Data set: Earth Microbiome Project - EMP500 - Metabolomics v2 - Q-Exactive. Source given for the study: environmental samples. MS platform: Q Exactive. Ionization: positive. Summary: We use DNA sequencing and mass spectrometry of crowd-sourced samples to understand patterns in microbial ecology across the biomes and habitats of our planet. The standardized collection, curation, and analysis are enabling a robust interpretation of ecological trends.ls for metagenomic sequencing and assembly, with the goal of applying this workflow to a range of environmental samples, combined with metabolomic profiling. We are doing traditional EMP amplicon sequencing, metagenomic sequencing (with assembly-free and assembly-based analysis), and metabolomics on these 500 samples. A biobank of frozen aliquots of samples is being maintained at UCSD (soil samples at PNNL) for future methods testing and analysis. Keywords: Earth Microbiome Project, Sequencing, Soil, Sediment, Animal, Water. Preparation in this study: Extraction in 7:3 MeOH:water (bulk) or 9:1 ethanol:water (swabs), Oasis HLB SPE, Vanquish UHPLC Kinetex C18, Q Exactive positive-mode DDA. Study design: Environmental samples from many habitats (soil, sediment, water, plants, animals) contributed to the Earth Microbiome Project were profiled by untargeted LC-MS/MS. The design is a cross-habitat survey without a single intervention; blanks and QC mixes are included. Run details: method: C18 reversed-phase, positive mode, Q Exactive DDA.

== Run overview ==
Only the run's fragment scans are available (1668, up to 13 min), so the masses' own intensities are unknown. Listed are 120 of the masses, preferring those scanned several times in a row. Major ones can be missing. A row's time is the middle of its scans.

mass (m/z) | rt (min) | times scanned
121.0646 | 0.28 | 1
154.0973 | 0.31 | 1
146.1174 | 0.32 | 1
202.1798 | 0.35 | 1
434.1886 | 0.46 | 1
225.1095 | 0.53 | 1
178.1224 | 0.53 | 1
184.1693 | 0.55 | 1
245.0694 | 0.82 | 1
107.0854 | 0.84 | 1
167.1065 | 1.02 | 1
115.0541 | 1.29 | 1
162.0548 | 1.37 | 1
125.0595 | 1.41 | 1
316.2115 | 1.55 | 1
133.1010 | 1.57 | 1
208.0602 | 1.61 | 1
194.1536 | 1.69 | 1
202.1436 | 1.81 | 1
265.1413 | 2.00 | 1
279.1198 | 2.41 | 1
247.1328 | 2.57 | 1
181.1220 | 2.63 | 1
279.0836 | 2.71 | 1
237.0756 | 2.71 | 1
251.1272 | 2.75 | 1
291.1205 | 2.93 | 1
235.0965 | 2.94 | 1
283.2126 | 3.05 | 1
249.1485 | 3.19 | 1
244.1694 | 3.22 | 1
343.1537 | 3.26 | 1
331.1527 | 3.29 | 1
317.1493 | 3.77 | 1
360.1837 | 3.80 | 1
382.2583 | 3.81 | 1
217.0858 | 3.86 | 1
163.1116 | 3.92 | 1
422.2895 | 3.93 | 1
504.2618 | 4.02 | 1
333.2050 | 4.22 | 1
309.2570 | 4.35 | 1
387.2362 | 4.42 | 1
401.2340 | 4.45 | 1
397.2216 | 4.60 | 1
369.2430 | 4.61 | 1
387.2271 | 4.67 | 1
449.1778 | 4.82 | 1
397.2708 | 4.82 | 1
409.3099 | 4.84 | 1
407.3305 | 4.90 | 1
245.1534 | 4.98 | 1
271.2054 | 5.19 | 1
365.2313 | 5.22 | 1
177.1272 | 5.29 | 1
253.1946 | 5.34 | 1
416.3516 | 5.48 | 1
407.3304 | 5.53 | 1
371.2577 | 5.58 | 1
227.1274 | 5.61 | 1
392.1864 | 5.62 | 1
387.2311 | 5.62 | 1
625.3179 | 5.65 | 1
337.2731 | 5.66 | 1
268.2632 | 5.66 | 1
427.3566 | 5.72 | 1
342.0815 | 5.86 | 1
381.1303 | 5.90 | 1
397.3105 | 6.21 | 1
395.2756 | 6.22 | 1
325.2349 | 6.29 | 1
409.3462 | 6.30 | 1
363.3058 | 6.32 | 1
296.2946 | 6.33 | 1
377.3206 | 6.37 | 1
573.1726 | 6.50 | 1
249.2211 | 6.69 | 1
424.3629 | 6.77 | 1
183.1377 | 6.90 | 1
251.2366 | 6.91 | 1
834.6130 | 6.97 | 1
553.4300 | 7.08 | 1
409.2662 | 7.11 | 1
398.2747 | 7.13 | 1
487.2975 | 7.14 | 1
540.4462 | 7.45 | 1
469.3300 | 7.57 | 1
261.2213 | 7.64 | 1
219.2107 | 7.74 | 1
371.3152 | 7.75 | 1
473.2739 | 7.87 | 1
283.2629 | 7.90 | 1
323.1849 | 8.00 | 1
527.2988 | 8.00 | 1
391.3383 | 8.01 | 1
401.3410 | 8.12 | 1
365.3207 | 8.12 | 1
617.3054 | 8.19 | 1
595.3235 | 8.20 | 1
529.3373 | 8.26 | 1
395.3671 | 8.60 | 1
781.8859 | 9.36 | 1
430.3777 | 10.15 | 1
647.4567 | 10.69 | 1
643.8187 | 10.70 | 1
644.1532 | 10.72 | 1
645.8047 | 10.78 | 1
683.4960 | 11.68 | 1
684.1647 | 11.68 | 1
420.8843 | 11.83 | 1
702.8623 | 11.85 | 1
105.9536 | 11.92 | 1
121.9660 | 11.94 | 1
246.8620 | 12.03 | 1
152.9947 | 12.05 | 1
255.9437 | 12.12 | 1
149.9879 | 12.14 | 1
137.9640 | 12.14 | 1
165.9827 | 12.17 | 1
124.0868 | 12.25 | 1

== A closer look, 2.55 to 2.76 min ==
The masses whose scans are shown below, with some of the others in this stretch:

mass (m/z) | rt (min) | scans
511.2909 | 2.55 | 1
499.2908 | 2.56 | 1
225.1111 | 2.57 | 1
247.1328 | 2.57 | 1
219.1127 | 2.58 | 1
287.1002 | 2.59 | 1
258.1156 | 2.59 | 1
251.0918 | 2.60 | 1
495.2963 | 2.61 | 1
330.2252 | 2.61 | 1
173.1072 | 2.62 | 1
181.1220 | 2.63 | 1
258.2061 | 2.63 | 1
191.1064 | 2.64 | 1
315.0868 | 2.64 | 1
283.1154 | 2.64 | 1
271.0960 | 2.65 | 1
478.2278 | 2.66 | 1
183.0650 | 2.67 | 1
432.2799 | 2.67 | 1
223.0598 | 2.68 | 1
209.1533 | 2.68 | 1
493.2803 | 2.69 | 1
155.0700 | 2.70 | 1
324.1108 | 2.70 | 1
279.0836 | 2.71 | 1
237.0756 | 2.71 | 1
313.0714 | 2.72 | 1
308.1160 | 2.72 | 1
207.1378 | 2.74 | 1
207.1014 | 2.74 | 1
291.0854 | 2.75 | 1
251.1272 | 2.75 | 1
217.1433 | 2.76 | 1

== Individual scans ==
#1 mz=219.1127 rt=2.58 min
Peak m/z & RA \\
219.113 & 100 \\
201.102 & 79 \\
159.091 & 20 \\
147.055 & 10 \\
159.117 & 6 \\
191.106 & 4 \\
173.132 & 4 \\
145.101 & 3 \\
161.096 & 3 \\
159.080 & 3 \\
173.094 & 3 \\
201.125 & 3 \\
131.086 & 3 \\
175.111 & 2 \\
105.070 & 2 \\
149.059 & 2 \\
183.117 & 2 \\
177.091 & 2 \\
Fragments: 201.102 C12H13N2O+, 159.091 C10H11N2+, 147.055 C8H7N2O+, 145.101 C11H13+. C12H15N2O2+; most likely C12H14N2O2 as [M+H]+. No structure assigned. Estimated probability 0.87.

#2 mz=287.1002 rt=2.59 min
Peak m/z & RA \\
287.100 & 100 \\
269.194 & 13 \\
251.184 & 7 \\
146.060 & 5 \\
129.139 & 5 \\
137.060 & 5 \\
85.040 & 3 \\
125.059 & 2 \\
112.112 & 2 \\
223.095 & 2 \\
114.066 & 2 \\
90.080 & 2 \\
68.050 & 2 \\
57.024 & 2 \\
Composition C13H16N2NaO4+; not identified further. Another ion of the same compound would help confirm this.

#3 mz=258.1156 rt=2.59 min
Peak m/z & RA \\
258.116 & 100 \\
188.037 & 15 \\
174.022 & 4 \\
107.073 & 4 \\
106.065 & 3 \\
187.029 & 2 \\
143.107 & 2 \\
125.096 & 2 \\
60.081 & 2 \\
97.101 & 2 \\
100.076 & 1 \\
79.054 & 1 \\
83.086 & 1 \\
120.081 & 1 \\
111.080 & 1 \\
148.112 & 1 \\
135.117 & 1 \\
Assigned product ions: 188.037 C7H10NO3S+, 174.022 C6H8NO3S+, 106.065 C7H8N+. C12H20NO3S+; most likely C12H19NO3S as [M+H]+. No structure assigned. Estimated probability 0.99. Likely class: Benzene and substituted derivatives.
Structure candidates for C12H19NO3S [M+H]+, most likely first:
  CCCCCCc1ccc(S(=O)(=O)O)cc1N (in silico): 0.07
  5-amino-2-hexylbenzenesulfonic acid, CCCCCCc1ccc(N)cc1S(=O)(=O)O: 0.07
  CCCCCNc1cc(S(=O)(=O)O)ccc1C (in silico): 0.04
  none of these: 0.82

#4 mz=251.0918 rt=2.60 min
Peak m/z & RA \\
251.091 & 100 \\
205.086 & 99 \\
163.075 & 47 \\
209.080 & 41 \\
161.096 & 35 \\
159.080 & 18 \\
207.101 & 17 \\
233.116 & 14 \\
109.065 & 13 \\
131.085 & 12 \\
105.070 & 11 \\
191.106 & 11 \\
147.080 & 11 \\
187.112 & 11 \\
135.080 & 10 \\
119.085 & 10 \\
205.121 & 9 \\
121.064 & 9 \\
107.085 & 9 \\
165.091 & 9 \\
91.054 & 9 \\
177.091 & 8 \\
Composition C13H15O5+; not identified further. Another ion of the same compound would help confirm this. Estimated probability 0.95.

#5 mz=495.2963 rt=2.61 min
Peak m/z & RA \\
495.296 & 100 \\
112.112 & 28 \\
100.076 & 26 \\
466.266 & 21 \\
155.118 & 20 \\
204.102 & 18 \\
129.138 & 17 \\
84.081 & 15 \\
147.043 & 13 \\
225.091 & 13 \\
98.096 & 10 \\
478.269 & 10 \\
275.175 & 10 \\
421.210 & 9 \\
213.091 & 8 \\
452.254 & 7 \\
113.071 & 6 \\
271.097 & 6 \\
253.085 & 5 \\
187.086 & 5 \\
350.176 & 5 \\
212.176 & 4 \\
Peaks explained: 204.102 C12H14NO2+, 155.118 C8H15N2O+, 112.112 C7H14N+, 100.076 C5H10NO+. C28H39N4O4+; most likely C28H38N4O4 as [M+H]+. No structure assigned. Estimated probability 0.93. Likely class: Macrolactams.
Structure candidates for C28H38N4O4 [M+H]+, most likely first:
  O=C1CC2NCCCNCCCCN(CCCN1)C(=O)CCc1ccc(O)c(c1)Oc1ccc2cc1 (in silico): 0.17
  O=C1CC2NCCCNCCCCN(CCCN1)C(=O)C(Cc1ccc(O)cc1)c1cc2ccc1O (in silico): 0.03
  none of these: 0.80

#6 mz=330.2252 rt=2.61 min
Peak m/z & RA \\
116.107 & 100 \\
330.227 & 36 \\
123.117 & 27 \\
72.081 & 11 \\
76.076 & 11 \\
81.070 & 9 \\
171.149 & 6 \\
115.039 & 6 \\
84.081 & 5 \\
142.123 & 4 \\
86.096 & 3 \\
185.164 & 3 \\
Small ions: 123.117 C9H15+, 116.107 C6H14NO+, 81.070 C6H9+, 76.076 C3H10NO+, 72.081 C4H10N+. No formula scored well. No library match.

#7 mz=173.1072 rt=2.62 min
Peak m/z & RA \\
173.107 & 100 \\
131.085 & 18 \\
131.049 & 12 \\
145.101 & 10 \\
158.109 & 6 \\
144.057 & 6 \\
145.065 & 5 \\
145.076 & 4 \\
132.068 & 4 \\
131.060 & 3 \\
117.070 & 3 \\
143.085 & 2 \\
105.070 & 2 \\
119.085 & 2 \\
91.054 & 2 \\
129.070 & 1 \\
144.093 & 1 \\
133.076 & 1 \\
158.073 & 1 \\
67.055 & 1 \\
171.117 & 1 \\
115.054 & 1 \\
Mass differences fit C2H4 to 145.076, C3H6 to 131.060. Assigned ions: 145.076 C9H9N2+, 131.085 C10H11+, 131.060 C8H7N2+, 117.070 C9H9+. Best ion formula, uncertain: C11H13N2+.

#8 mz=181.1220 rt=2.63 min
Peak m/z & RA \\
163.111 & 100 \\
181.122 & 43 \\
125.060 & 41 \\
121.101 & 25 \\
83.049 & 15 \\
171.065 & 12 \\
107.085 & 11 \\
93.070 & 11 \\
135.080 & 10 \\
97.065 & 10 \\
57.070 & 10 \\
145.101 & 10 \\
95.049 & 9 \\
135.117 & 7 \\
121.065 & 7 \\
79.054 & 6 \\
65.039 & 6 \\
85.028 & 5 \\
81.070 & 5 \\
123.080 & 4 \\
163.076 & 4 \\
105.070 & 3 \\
Assigned product ions: 163.111 C11H15O+, 125.060 C7H9O2+, 107.085 C8H11+, 83.049 C5H7O+. C11H17O2+; most likely C11H16O2 as [M+H]+. No structure assigned. Estimated probability 0.91.
Structure candidates for C11H16O2 [M+H]+, most likely first:
  3-methyl-1-(7-oxabicyclo[2.2.1]heptan-2-yl)but-2-en-1-one, CC(C)=CC(=O)C1CC2CCC1O2: 0.09
  2,2-dimethyl-5,6,7,8-tetrahydro-3H-chromen-4-one, CC1(C)CC(=O)C2=C(CCCC2)O1: 0.06
  CC(C)=CC(=O)CC1CCCC1=O (in silico): 0.03
  none of these: 0.82

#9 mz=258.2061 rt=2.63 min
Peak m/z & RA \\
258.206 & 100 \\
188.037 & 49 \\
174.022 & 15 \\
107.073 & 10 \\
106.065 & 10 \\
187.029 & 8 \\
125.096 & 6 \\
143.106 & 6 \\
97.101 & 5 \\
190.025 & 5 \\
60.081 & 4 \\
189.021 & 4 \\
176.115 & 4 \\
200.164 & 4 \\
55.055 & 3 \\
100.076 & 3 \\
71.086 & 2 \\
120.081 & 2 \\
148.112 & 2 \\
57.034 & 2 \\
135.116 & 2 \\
Composition C14H28NO3+; not identified further. A better scan would help confirm this.

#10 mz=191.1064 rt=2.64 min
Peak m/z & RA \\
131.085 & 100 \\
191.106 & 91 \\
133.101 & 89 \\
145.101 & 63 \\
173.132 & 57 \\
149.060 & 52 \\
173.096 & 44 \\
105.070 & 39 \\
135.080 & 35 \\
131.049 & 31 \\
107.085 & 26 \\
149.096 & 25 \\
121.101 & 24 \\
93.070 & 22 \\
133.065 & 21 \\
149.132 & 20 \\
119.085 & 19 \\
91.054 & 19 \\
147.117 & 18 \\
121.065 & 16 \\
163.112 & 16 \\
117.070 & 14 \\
Assigned product ions: 173.096 C12H13O+, 149.060 C9H9O2+, 145.101 C11H13+, 131.085 C10H11+. Composition C12H15O2+; not identified further. Estimated probability 1.00.

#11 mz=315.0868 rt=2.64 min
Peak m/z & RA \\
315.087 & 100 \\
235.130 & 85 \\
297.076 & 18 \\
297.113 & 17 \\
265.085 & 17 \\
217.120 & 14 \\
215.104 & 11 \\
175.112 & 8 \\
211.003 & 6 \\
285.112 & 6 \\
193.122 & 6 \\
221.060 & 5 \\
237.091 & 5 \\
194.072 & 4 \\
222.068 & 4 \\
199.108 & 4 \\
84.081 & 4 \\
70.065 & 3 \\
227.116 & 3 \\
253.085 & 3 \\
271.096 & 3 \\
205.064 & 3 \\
Mass differences fit H2O to 297.076, SO3 to 235.130. No formula scored well. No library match.

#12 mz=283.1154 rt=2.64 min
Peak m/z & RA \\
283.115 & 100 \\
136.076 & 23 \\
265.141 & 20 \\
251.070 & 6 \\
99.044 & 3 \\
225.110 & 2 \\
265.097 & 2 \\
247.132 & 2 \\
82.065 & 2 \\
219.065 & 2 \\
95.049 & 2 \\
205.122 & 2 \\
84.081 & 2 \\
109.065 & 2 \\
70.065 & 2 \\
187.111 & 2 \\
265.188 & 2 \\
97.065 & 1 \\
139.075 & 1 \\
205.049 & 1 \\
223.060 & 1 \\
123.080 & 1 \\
Best ion formula, uncertain: C12H20NaO6+. A better scan would help confirm this.

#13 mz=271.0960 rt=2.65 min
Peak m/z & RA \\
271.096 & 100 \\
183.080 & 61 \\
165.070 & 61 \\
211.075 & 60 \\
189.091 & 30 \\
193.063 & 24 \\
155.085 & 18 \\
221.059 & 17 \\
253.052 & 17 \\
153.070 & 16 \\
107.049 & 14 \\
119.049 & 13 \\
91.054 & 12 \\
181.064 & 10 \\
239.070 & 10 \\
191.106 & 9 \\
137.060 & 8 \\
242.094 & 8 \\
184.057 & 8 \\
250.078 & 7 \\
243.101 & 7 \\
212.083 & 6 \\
Composition C16H15O4+; not identified further. Estimated probability 1.00. Likely class: Stilbenes.

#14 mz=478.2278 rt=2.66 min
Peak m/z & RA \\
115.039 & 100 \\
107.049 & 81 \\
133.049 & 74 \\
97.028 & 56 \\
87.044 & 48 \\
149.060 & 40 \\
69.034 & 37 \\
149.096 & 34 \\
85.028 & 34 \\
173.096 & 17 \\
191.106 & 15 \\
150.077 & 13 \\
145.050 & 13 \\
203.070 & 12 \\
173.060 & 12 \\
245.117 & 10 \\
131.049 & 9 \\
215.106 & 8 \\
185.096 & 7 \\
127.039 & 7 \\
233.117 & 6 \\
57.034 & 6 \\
Marker ions: 107.049 hydroxybenzyl. [M+NH4]+ of C21H32O11; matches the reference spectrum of CC(CCc1ccc(O)cc1)OC1OC(COC2OCC(O)(CO)C2O)C(O)C(O)C1O. Isomers are not excluded. Belongs to Lipids and lipid-like molecules > Fatty Acyls.

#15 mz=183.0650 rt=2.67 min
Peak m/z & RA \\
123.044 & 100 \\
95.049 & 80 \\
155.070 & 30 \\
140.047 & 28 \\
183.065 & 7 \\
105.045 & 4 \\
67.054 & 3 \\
The precursor loses CO (carbon monoxide) to 155.070. [M+H]+ of Syringaldehyde (C9H10O4); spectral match. c1(OC)cc(C=O)cc(OC)c1O. Class: Phenols.

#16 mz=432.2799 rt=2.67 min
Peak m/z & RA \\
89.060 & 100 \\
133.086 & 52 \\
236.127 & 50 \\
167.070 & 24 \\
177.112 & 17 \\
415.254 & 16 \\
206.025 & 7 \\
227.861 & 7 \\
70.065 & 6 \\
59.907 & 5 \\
Composition C18H42NO10+; not identified further. Estimated probability 1.00. Likely class: Organooxygen compounds.

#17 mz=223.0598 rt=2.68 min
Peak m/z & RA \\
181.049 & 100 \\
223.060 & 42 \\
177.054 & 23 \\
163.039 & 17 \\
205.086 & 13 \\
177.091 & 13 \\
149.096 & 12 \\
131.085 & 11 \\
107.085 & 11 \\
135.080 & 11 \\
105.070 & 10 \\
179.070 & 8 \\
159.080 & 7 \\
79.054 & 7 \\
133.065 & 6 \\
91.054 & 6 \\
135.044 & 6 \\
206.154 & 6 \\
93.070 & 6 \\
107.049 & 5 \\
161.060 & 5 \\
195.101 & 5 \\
Assigned ions: 181.049 C9H9O4+, 177.054 C10H9O3+, 163.039 C9H7O3+, 135.080 C9H11O+, 107.085 C8H11+, 105.070 C8H9+. Composition C11H11O5+; not identified further. Estimated probability 1.00.

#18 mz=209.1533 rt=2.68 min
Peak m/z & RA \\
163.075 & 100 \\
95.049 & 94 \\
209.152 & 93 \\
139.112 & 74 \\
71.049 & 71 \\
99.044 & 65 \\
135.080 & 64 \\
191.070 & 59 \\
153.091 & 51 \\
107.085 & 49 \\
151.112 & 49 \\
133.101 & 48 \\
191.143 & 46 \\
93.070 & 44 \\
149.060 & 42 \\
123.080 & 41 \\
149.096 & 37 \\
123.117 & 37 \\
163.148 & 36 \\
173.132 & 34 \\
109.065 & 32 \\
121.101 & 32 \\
Mass differences fit H2O to 191.143, 2 H2O to 173.132, CH2O2 to 163.148, C4H8 to 153.091. Fragment formulas: 139.112 C9H15O+, 99.044 C5H7O2+, 95.049 C6H7O+, 71.049 C4H7O+. C13H21O2+; most likely C13H20O2 as [M+H]+. No structure assigned. Estimated probability 0.73.

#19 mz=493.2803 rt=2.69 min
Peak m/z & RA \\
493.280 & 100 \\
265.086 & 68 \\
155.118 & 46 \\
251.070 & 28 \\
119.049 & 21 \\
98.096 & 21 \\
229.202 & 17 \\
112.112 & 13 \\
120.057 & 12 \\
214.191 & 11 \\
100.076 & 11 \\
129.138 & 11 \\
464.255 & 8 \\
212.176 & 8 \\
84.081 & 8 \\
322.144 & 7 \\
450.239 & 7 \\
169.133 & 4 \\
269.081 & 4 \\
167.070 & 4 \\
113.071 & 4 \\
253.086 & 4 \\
Assigned product ions: 265.086 C17H13O3+, 155.118 C8H15N2O+. Tentatively O=C1C2c3cc(ccc3OC2c2ccc(O)cc2)C2CC(O)=NCCCN1CCCCNCCCN2 or a related isomer (C28H36N4O4, [M+H]+). Estimated probability 0.52. Likely class: 2-arylbenzofuran flavonoids.
Structure candidates for C28H36N4O4 [M+H]+, most likely first:
  O=C1C2c3cc(ccc3OC2c2ccc(O)cc2)C2CC(O)=NCCCN1CCCCNCCCN2: 0.35
  O=C1CC2NCCCNCCCCN(CCCN1)C(=O)C=Cc1ccc(O)c(c1)Oc1ccc2cc1: 0.12
  O=C1CC2NCCCNCCCCN(CCCN1)C(=O)C1c3c(cccc32)OC1c1ccc(O)cc1: 0.11
  O=C1CC2NCCCCNCCCN(CCCN1)C(=O)C1c3cc2ccc3OC1c1ccc(O)cc1: 0.06
  none of these: 0.36

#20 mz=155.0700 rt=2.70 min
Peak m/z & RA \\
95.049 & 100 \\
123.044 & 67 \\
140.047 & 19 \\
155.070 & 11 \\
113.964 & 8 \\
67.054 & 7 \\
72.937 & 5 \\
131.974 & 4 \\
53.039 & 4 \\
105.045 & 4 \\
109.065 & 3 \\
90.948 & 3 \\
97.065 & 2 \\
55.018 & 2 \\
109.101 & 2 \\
Composition C8H11O3+; not identified further. May be an in-source fragment. Estimated probability 1.00.

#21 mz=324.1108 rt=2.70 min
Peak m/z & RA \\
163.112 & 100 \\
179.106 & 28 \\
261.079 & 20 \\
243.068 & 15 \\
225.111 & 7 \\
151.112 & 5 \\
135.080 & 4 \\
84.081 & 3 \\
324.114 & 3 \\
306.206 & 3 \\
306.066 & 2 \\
Ranked ion formulas (unconfirmed): C12H22NO7S+ 0.63; C15H19ClN3O3+ 0.21. Under C12H22NO7S+: assigned ions: 261.079 C11H17O5S+, 243.068 C11H15O4S+, 179.106 C11H15O2+, 163.112 C11H15O+. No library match.

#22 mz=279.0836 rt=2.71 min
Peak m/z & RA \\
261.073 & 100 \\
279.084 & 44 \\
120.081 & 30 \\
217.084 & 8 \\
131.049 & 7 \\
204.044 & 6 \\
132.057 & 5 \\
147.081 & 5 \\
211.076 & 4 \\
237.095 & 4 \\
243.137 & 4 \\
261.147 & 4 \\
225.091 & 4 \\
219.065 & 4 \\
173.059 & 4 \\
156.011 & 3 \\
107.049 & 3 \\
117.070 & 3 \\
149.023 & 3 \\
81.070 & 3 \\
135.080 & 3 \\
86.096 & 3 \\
Mass differences fit H2O to 261.073. Ranked ion formulas (unconfirmed): C12H16NaO6+ 0.72. Top candidate: [M+Na]+ of C12H16O6. Under C12H16NaO6+: peaks explained: 261.073 C12H14NaO5+, 217.084 C11H14NaO3+, 131.049 C9H7O+. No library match.

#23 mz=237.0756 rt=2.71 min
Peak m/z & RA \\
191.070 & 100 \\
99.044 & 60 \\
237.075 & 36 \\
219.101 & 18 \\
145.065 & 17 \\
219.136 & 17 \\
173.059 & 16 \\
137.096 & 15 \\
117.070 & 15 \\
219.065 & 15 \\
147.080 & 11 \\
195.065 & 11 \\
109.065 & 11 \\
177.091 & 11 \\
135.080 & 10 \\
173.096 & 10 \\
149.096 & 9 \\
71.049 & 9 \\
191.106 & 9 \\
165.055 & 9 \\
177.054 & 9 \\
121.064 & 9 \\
Fragment formulas: 191.070 C11H11O3+, 99.044 C5H7O2+. Composition C12H13O5+; not identified further. Estimated probability 1.00.

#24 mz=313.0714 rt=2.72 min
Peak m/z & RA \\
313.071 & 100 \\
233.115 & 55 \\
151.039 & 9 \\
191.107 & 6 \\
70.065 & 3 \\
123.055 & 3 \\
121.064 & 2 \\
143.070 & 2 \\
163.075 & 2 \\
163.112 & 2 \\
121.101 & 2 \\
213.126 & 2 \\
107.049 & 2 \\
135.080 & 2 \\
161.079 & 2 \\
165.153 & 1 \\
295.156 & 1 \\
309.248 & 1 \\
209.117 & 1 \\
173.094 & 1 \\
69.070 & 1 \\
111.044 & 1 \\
Mass differences fit SO3 to 233.115. Assigned product ions: 233.115 C12H18NaO3+, 151.039 C8H7O3+. Best ion formula, uncertain: C12H18NaO6S+. Estimated probability 0.68.

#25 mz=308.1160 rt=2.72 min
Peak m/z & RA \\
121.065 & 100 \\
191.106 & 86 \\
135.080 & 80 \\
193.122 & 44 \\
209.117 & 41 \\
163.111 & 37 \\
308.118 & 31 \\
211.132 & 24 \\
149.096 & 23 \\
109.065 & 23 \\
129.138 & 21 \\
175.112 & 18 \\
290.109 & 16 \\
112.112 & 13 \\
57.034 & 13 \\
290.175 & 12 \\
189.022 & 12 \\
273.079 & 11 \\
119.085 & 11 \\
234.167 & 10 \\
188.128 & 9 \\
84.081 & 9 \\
Mass differences fit H2O + NH3 to 273.079. Small ions: 163.111 C11H15O+, 149.096 C10H13O+, 135.080 C9H11O+, 121.065 C8H9O+, 109.065 C7H9O+. Ranked ion formulas (unconfirmed): C12H22NO6S+ 0.41; C15H19ClN3O2+ 0.17. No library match.

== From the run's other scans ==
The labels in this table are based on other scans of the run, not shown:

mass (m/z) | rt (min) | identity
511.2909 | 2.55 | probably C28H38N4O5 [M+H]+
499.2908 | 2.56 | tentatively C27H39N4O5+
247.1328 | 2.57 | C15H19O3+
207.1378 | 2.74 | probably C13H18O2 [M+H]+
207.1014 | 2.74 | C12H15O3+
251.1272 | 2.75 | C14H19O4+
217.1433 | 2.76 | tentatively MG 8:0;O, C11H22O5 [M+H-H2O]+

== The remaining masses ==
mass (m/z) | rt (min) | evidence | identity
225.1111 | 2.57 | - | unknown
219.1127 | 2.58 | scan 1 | probably C12H14N2O2 [M+H]+
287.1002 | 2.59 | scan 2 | probably C13H16N2NaO4+
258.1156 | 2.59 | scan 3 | probably C12H19NO3S [M+H]+
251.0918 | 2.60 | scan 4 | probably C13H15O5+
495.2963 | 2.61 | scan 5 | probably C28H38N4O4 [M+H]+
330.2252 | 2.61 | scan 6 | unknown
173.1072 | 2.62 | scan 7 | tentatively C11H13N2+
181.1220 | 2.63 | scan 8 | probably C11H16O2 [M+H]+
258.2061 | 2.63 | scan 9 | probably C14H28NO3+
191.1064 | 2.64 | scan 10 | C12H15O2+
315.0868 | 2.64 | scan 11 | unknown
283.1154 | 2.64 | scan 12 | tentatively C12H20NaO6+
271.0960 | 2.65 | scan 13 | C16H15O4+
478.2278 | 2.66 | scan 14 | putatively CC(CCc1ccc(O)cc1)OC1OC(COC2OCC(O)(CO)C2O)C(O)C(O)C1O or an isomer, C21H32O11 [M+NH4]+
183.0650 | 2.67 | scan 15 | putatively Syringaldehyde, C9H10O4 [M+H]+
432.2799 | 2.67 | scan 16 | C18H42NO10+
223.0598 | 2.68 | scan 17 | C11H11O5+
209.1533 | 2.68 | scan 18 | probably C13H20O2 [M+H]+
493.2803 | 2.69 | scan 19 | tentatively O=C1C2c3cc(ccc3OC2c2ccc(O)cc2)C2CC(O)=NCCCN1CCCCNCCCN2 or an isomer, C28H36N4O4 [M+H]+
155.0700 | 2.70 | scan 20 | C8H11O3+
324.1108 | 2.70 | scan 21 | unknown
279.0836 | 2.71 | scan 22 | unknown
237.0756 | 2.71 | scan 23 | C12H13O5+
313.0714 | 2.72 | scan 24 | tentatively C12H18NaO6S+
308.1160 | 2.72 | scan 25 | unknown
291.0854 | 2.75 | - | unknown